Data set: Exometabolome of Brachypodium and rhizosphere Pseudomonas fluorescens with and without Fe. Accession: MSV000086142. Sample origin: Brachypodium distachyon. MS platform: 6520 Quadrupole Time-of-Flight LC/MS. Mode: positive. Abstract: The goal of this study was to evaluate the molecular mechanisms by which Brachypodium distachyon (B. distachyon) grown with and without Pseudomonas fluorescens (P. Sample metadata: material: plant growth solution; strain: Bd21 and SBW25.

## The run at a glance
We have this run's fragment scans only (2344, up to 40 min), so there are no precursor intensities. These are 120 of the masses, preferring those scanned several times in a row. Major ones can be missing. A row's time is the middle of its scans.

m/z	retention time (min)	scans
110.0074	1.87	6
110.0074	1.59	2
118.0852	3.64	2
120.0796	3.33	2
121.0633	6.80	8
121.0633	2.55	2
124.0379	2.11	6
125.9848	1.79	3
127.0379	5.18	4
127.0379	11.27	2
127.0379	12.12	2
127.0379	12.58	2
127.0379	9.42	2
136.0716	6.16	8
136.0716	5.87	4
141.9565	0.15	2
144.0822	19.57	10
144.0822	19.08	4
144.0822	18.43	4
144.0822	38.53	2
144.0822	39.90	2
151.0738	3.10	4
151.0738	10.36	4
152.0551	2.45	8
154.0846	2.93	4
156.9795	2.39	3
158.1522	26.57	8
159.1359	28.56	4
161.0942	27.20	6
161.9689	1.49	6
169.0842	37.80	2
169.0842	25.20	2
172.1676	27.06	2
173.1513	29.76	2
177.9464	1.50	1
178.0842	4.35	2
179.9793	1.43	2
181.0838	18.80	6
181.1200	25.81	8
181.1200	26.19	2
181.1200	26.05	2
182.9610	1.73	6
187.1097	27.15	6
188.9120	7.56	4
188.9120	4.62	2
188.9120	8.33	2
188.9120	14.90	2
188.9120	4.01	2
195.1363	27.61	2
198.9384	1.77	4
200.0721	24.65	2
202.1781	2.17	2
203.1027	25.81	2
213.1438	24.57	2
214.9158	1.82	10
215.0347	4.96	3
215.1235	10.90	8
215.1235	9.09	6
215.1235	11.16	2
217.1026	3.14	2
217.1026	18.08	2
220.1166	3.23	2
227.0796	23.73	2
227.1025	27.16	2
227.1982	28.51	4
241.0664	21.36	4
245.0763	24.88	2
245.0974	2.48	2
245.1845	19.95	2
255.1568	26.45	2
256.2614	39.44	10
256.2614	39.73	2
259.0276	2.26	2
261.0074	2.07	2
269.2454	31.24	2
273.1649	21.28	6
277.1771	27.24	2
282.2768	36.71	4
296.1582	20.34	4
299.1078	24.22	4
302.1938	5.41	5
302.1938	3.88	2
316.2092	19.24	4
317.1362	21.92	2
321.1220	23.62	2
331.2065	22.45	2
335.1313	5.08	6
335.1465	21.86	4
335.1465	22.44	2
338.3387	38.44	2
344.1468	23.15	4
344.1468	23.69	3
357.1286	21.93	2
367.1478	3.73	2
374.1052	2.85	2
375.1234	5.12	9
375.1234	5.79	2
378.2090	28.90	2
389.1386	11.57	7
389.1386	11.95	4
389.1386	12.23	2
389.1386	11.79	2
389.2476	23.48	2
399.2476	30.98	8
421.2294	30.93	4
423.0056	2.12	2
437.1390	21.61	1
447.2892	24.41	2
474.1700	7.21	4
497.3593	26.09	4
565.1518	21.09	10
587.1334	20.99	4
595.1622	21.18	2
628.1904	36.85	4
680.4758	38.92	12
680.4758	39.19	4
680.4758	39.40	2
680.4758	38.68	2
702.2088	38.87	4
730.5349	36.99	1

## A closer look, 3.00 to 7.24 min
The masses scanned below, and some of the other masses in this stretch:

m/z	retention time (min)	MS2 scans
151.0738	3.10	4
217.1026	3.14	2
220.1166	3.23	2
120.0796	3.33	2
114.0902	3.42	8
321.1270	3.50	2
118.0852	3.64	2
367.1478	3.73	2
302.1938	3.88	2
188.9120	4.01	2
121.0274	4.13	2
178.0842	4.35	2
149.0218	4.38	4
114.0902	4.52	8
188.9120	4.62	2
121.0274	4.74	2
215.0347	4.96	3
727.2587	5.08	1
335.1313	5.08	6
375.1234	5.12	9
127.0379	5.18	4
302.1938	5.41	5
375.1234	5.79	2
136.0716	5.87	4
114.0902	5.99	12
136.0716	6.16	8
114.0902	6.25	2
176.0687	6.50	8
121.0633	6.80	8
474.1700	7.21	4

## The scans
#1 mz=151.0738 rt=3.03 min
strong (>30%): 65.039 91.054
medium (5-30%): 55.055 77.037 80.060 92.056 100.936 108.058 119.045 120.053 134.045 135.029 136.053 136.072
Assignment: C9H11O2+; most likely C9H10O2 as [M+H]+. No structure assigned.

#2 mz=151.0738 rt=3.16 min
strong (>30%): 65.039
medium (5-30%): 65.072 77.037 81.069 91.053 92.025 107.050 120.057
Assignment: Composition C9H11O2+; not identified further. Confidence 0.94.
Assigned peaks: 65.039 = C5H5+ (C4H6O2 lost); 77.037 = C6H5+ (C3H6O2 lost); 81.069 = C6H9+ (C3H2O2 lost); 91.053 = C7H7+ (C2H4O2 lost); 92.025 = C6H4O+•; 120.057 = C8H8O+•

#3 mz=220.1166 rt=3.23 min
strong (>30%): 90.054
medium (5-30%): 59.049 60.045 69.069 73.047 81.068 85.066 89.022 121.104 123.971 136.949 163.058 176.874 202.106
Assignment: C9H18NO5+; most likely C9H17NO5 as [M+H]+. No structure assigned. Confidence 0.91. Class: Carboxylic acids and derivatives.
Assigned peaks: 59.049 = C3H7O+; 60.045 = C2H6NO+; 69.069 = C5H9+; 89.022 = C3H5O3+; 90.054 = C3H8NO2+; 163.058 = C6H11O5+ (C3H7N lost); 202.106 = C9H16NO4+ (H2O lost)
Ranked candidates for C9H17NO5 [M+H]+: pantothenic acid, CC(C)(CO)C(O)C(=O)NCCC(=O)O: 46%; O=C(CCCCCO)NC(CO)C(=O)O (in silico): 5%; something else: 49%

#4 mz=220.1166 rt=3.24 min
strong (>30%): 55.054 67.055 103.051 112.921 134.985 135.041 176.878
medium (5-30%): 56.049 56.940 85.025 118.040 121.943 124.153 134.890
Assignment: Best ion formula, uncertain: C9H18NO5+. Much of the strong signal is not assigned to this ion.

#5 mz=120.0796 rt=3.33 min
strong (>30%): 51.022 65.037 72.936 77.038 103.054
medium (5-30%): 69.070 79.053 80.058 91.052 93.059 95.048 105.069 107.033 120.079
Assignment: Composition C8H10N+; not identified further. Confidence 1.00.
Assigned peaks: 51.022 = C4H3+ (C4H7N lost); 77.038 = C6H5+ (C2H5N lost); 79.053 = C6H7+ (C2H3N lost); 103.054 = C8H7+ (NH3 lost); 120.079 = C8H10N+ precursor

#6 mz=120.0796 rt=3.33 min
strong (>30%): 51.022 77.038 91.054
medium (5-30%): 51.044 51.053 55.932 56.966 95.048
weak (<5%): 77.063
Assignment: Composition C8H10N+; not identified further. Confidence 0.94.
Assigned peaks: 51.022 = C4H3+ (C4H7N lost); 77.038 = C6H5+ (C2H5N lost); 91.054 = C7H7+ (CH3N lost)

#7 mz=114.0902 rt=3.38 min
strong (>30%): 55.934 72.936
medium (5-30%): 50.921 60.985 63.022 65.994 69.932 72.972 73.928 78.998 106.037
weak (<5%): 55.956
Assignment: Reads as inorganic or metal-containing ion. Confidence 0.80.

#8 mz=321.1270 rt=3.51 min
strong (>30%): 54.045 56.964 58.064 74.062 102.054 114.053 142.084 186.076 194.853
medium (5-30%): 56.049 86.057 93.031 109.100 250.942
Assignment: Best ion formula, uncertain: C12H21N2O8+.

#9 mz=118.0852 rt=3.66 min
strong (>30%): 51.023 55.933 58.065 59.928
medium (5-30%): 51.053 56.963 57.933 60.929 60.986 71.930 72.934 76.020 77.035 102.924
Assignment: Composition C5H12NO2+; not identified further. Much of the strong signal is not assigned to this ion.

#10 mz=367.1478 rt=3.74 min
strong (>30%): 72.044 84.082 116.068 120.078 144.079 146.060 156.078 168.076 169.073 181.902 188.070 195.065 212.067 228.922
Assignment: Composition C17H23N2O7+; not identified further. This scan alone may not settle the call.

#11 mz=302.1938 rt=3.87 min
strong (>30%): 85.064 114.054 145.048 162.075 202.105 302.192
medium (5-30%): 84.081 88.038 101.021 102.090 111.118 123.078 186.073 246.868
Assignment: Composition C15H28NO5+; not identified further. Confidence 0.91.
Assigned peaks: 85.064 = C5H9O+; 88.038 = C3H6NO2+; 101.021 = C4H5O3+; 102.090 = C5H12NO+; 114.054 = C5H8NO2+; 123.078 = C8H11O+; 145.048 = C6H9O4+; 162.075 = C6H12NO4+; 186.073 = C8H12NO4+; 202.105 = C9H16NO4+; 302.192 = C15H28NO5+ precursor
Ranked candidates for C15H27NO5 [M+H]+: CC1(C)CC(O)CC(C)(C)N1CCOC(=O)CCC(=O)O: 29%; CC1(C)CC(O)CC(C)(C)N1CCOC(=O)CCOC=O: 15%; something else: 56%

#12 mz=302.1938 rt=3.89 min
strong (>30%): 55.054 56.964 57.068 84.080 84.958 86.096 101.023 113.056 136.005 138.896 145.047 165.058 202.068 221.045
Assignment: Best ion formula, uncertain: C15H28NO5+. This scan alone may not settle the call. Much of the strong signal is not assigned to this ion.

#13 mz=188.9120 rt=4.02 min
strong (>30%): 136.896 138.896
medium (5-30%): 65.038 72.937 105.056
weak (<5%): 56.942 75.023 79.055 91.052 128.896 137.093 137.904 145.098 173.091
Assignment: Reads as inorganic or metal-containing ion. Confidence 0.80.

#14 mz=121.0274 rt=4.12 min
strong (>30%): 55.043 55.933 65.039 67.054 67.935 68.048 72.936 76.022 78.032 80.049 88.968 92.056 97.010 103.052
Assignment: Best ion formula, uncertain: C7H5O2+. Much of the strong signal is not assigned to this ion.

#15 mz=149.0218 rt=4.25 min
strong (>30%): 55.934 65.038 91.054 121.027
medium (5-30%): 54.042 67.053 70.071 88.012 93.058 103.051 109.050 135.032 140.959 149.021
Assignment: Composition C8H5O3+; not identified further. Much of the strong signal is not assigned to this ion.

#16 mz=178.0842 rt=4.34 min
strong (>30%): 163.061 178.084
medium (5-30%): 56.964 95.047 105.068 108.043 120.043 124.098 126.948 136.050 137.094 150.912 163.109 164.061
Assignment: Best ion formula, uncertain: C10H12NO2+. Confidence 0.57.
Assigned peaks: 108.043 = C6H6NO+ (C4H6O lost); 120.043 = C7H6NO+ (C3H6O lost); 163.061 = C9H9NO2+•; 178.084 = C10H12NO2+ precursor

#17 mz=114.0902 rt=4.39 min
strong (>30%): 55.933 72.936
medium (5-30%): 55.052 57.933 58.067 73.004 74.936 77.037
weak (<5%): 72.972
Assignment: Best ion formula, uncertain: C6H12NO+. This scan alone may not settle the call. Much of the strong signal is not assigned to this ion.

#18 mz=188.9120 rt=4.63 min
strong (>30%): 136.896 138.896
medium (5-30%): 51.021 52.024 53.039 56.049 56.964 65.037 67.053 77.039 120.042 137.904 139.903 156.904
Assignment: Reads as inorganic or metal-containing ion. Confidence 0.80.

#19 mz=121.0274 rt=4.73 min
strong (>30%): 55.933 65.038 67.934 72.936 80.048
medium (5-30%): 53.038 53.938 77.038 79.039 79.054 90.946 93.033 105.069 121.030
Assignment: Best ion formula, uncertain: C7H5O2+. Much of the strong signal is not assigned to this ion.

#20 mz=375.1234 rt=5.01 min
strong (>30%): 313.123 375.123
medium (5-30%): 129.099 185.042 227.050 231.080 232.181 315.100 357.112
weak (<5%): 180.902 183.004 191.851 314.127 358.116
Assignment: C14H24NaO10+; most likely C14H24O10 as [M+Na]+. No structure assigned. Confidence 0.94.
Assigned peaks: 185.042 = C8H9O5+; 227.050 = C8H12NaO6+; 313.123 = C13H22NaO7+ (CH2O3 lost); 315.100 = C12H20NaO8+ (C2H4O2 lost); 357.112 = C14H22NaO9+ (H2O lost); 375.123 = C14H24NaO10+ precursor
Ranked candidates for C14H24O10 [M+Na]+: CCOC1OC(COC(=O)CC(C)(O)CC(=O)O)C(O)C(O)C1O: 11%; CCOC1OC(CO)C(OC(=O)CC(C)(O)CC(=O)O)C(O)C1O: 3%; something else: 86%

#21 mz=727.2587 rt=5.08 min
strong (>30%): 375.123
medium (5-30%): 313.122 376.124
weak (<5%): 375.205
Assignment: Comes out with scan 20, and the two masses fit one molecule, C14H24O10, as [M+Na]+ there and [2M+Na]+ here. From this scan alone: Ranked ion formulas (unconfirmed): C28H48NaO20+ 0.09.

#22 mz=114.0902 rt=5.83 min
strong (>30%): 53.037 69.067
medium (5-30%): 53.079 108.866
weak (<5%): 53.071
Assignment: Composition C6H12NO+; not identified further. Confidence 1.00.
Assigned peaks: 53.037 = C4H5+ (C2H7NO lost)

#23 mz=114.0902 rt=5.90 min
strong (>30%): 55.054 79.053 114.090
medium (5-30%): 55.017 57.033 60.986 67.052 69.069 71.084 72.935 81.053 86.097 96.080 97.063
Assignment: Composition C6H12NO+; not identified further. Confidence 1.00.
Assigned peaks: 55.017 = C3H3O+ (C3H9N lost); 55.054 = C4H7+ (C2H5NO lost); 57.033 = C3H5O+ (C3H7N lost); 69.069 = C5H9+ (CH3NO lost); 71.084 = C5H11+ (HNCO lost); 79.053 = C6H7+ (H2O + NH3 lost); 86.097 = C5H12N+ (CO lost); 96.080 = C6H10N+ (H2O lost); 97.063 = C6H9O+ (NH3 lost); 114.090 = C6H12NO+ precursor

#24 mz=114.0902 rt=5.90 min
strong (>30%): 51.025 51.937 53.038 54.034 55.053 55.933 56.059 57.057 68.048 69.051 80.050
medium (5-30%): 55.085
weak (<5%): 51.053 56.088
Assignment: C6H12NO+; most likely C6H11NO as [M+H]+. No structure assigned. Confidence 0.96.
Assigned peaks: 53.038 = C4H5+ (C2H7NO lost); 54.034 = C3H4N+ (C3H8O lost); 55.053 = C4H7+ (C2H5NO lost); 68.048 = C4H6N+ (C2H6O lost)

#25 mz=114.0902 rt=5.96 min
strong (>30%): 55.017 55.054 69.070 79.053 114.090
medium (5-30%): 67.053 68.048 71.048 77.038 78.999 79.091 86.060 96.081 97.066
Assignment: Composition C6H12NO+; not identified further. Confidence 1.00.
Assigned peaks: 55.017 = C3H3O+ (C3H9N lost); 55.054 = C4H7+ (C2H5NO lost); 67.053 = C5H7+ (CH5NO lost); 69.070 = C5H9+ (CH3NO lost); 71.048 = C4H7O+ (C2H5N lost); 79.053 = C6H7+ (H2O + NH3 lost); 86.060 = C4H8NO+ (C2H4 lost); 96.081 = C6H10N+ (H2O lost); 114.090 = C6H12NO+ precursor

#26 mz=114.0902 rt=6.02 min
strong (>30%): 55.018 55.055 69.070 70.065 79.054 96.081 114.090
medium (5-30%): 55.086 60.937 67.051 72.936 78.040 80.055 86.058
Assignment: Composition C6H12NO+; not identified further. Confidence 1.00.
Assigned peaks: 55.018 = C3H3O+ (C3H9N lost); 55.055 = C4H7+ (C2H5NO lost); 69.070 = C5H9+ (CH3NO lost); 70.065 = C4H8N+ (C2H4O lost); 79.054 = C6H7+ (H2O + NH3 lost); 86.058 = C4H8NO+ (C2H4 lost); 96.081 = C6H10N+ (H2O lost); 114.090 = C6H12NO+ precursor

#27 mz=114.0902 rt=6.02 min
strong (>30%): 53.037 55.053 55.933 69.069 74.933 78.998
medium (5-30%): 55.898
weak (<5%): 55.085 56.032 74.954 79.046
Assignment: Composition C6H12NO+; not identified further. Confidence 0.98.
Assigned peaks: 53.037 = C4H5+ (C2H7NO lost); 55.053 = C4H7+ (C2H5NO lost); 69.069 = C5H9+ (CH3NO lost)

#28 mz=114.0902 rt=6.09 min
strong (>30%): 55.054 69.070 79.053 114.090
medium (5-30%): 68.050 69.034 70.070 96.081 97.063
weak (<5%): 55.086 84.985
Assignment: Composition C6H12NO+; not identified further. Confidence 1.00.
Assigned peaks: 55.054 = C4H7+ (C2H5NO lost); 68.050 = C4H6N+ (C2H6O lost); 69.034 = C4H5O+ (C2H7N lost); 69.070 = C5H9+ (CH3NO lost); 79.053 = C6H7+ (H2O + NH3 lost); 97.063 = C6H9O+ (NH3 lost); 114.090 = C6H12NO+ precursor

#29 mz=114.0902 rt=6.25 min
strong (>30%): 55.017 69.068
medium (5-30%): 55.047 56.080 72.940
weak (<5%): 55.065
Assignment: Composition C6H12NO+; not identified further. Confidence 0.96.
Assigned peaks: 55.017 = C3H3O+ (C3H9N lost); 69.068 = C5H9+ (CH3NO lost)

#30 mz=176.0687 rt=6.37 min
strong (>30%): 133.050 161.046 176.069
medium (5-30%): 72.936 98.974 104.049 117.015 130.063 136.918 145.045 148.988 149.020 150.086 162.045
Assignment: C10H10NO2+; most likely C10H9NO2 as [M+H]+. No structure assigned. Confidence 0.95.
Assigned peaks: 104.049 = C7H6N+ (C3H4O2 lost); 133.050 = C8H7NO+•; 161.046 = C9H7NO2+•; 176.069 = C10H10NO2+ precursor

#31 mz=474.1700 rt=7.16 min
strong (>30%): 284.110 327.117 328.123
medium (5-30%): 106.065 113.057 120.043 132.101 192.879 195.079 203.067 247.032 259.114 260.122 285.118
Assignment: C20H24N7O7+; most likely C20H23N7O7 as [M+H]+. No structure assigned. Confidence 1.00.
Assigned peaks: 106.065 = C7H8N+; 120.043 = C7H6NO+; 132.101 = C6H14NO2+; 195.079 = C14H11O+; 203.067 = C8H7N6O+; 247.032 = C11H7N2O5+; 285.118 = C11H17N4O5+

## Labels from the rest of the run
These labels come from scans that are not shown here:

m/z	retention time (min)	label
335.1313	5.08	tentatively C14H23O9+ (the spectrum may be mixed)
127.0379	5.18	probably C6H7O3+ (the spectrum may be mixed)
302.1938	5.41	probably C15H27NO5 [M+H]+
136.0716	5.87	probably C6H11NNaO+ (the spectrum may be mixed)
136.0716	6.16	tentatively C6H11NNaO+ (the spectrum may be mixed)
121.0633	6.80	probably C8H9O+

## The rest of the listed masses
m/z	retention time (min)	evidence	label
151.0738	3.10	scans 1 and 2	probably C9H10O2 [M+H]+
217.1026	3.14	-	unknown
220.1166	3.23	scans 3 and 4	probably C9H17NO5 [M+H]+
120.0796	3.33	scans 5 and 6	C8H10N+
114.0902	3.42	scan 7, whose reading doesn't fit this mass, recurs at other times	unknown (perhaps background, or a peak's tail)
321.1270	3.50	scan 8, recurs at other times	tentatively C12H21N2O8+ (perhaps background, or a peak's tail)
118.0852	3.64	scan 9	probably C5H12NO2+ (the spectrum may be mixed)
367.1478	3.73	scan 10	probably C17H23N2O7+
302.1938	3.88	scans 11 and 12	C15H28NO5+
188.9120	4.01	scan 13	probably an inorganic or metal-containing ion
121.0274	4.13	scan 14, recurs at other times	tentatively C7H5O2+ (the spectrum may be mixed) (perhaps background, or a peak's tail)
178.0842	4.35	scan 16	tentatively C10H12NO2+
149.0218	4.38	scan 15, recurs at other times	probably C8H5O3+ (the spectrum may be mixed) (perhaps background, or a peak's tail)
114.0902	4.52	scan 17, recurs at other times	tentatively C6H12NO+ (the spectrum may be mixed) (perhaps background, or a peak's tail)
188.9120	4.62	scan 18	probably an inorganic or metal-containing ion
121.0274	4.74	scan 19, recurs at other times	tentatively C7H5O2+ (the spectrum may be mixed) (perhaps background, or a peak's tail)
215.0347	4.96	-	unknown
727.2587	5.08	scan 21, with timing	probably [2M+Na]+ of the molecule that gives 375.1234 (C14H24O10)
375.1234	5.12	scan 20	probably C14H24O10 [M+Na]+
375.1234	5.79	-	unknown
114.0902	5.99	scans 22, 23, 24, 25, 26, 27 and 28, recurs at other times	probably C6H11NO [M+H]+ (perhaps background, or a peak's tail)
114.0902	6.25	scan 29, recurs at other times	C6H12NO+ (perhaps background, or a peak's tail)
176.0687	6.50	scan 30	probably C10H9NO2 [M+H]+
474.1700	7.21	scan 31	probably C20H23N7O7 [M+H]+

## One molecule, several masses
- At 5.12 min, 2 masses probably come from one molecule, C14H24O10: 375.1234 [M+Na]+ and 727.2587 [2M+Na]+.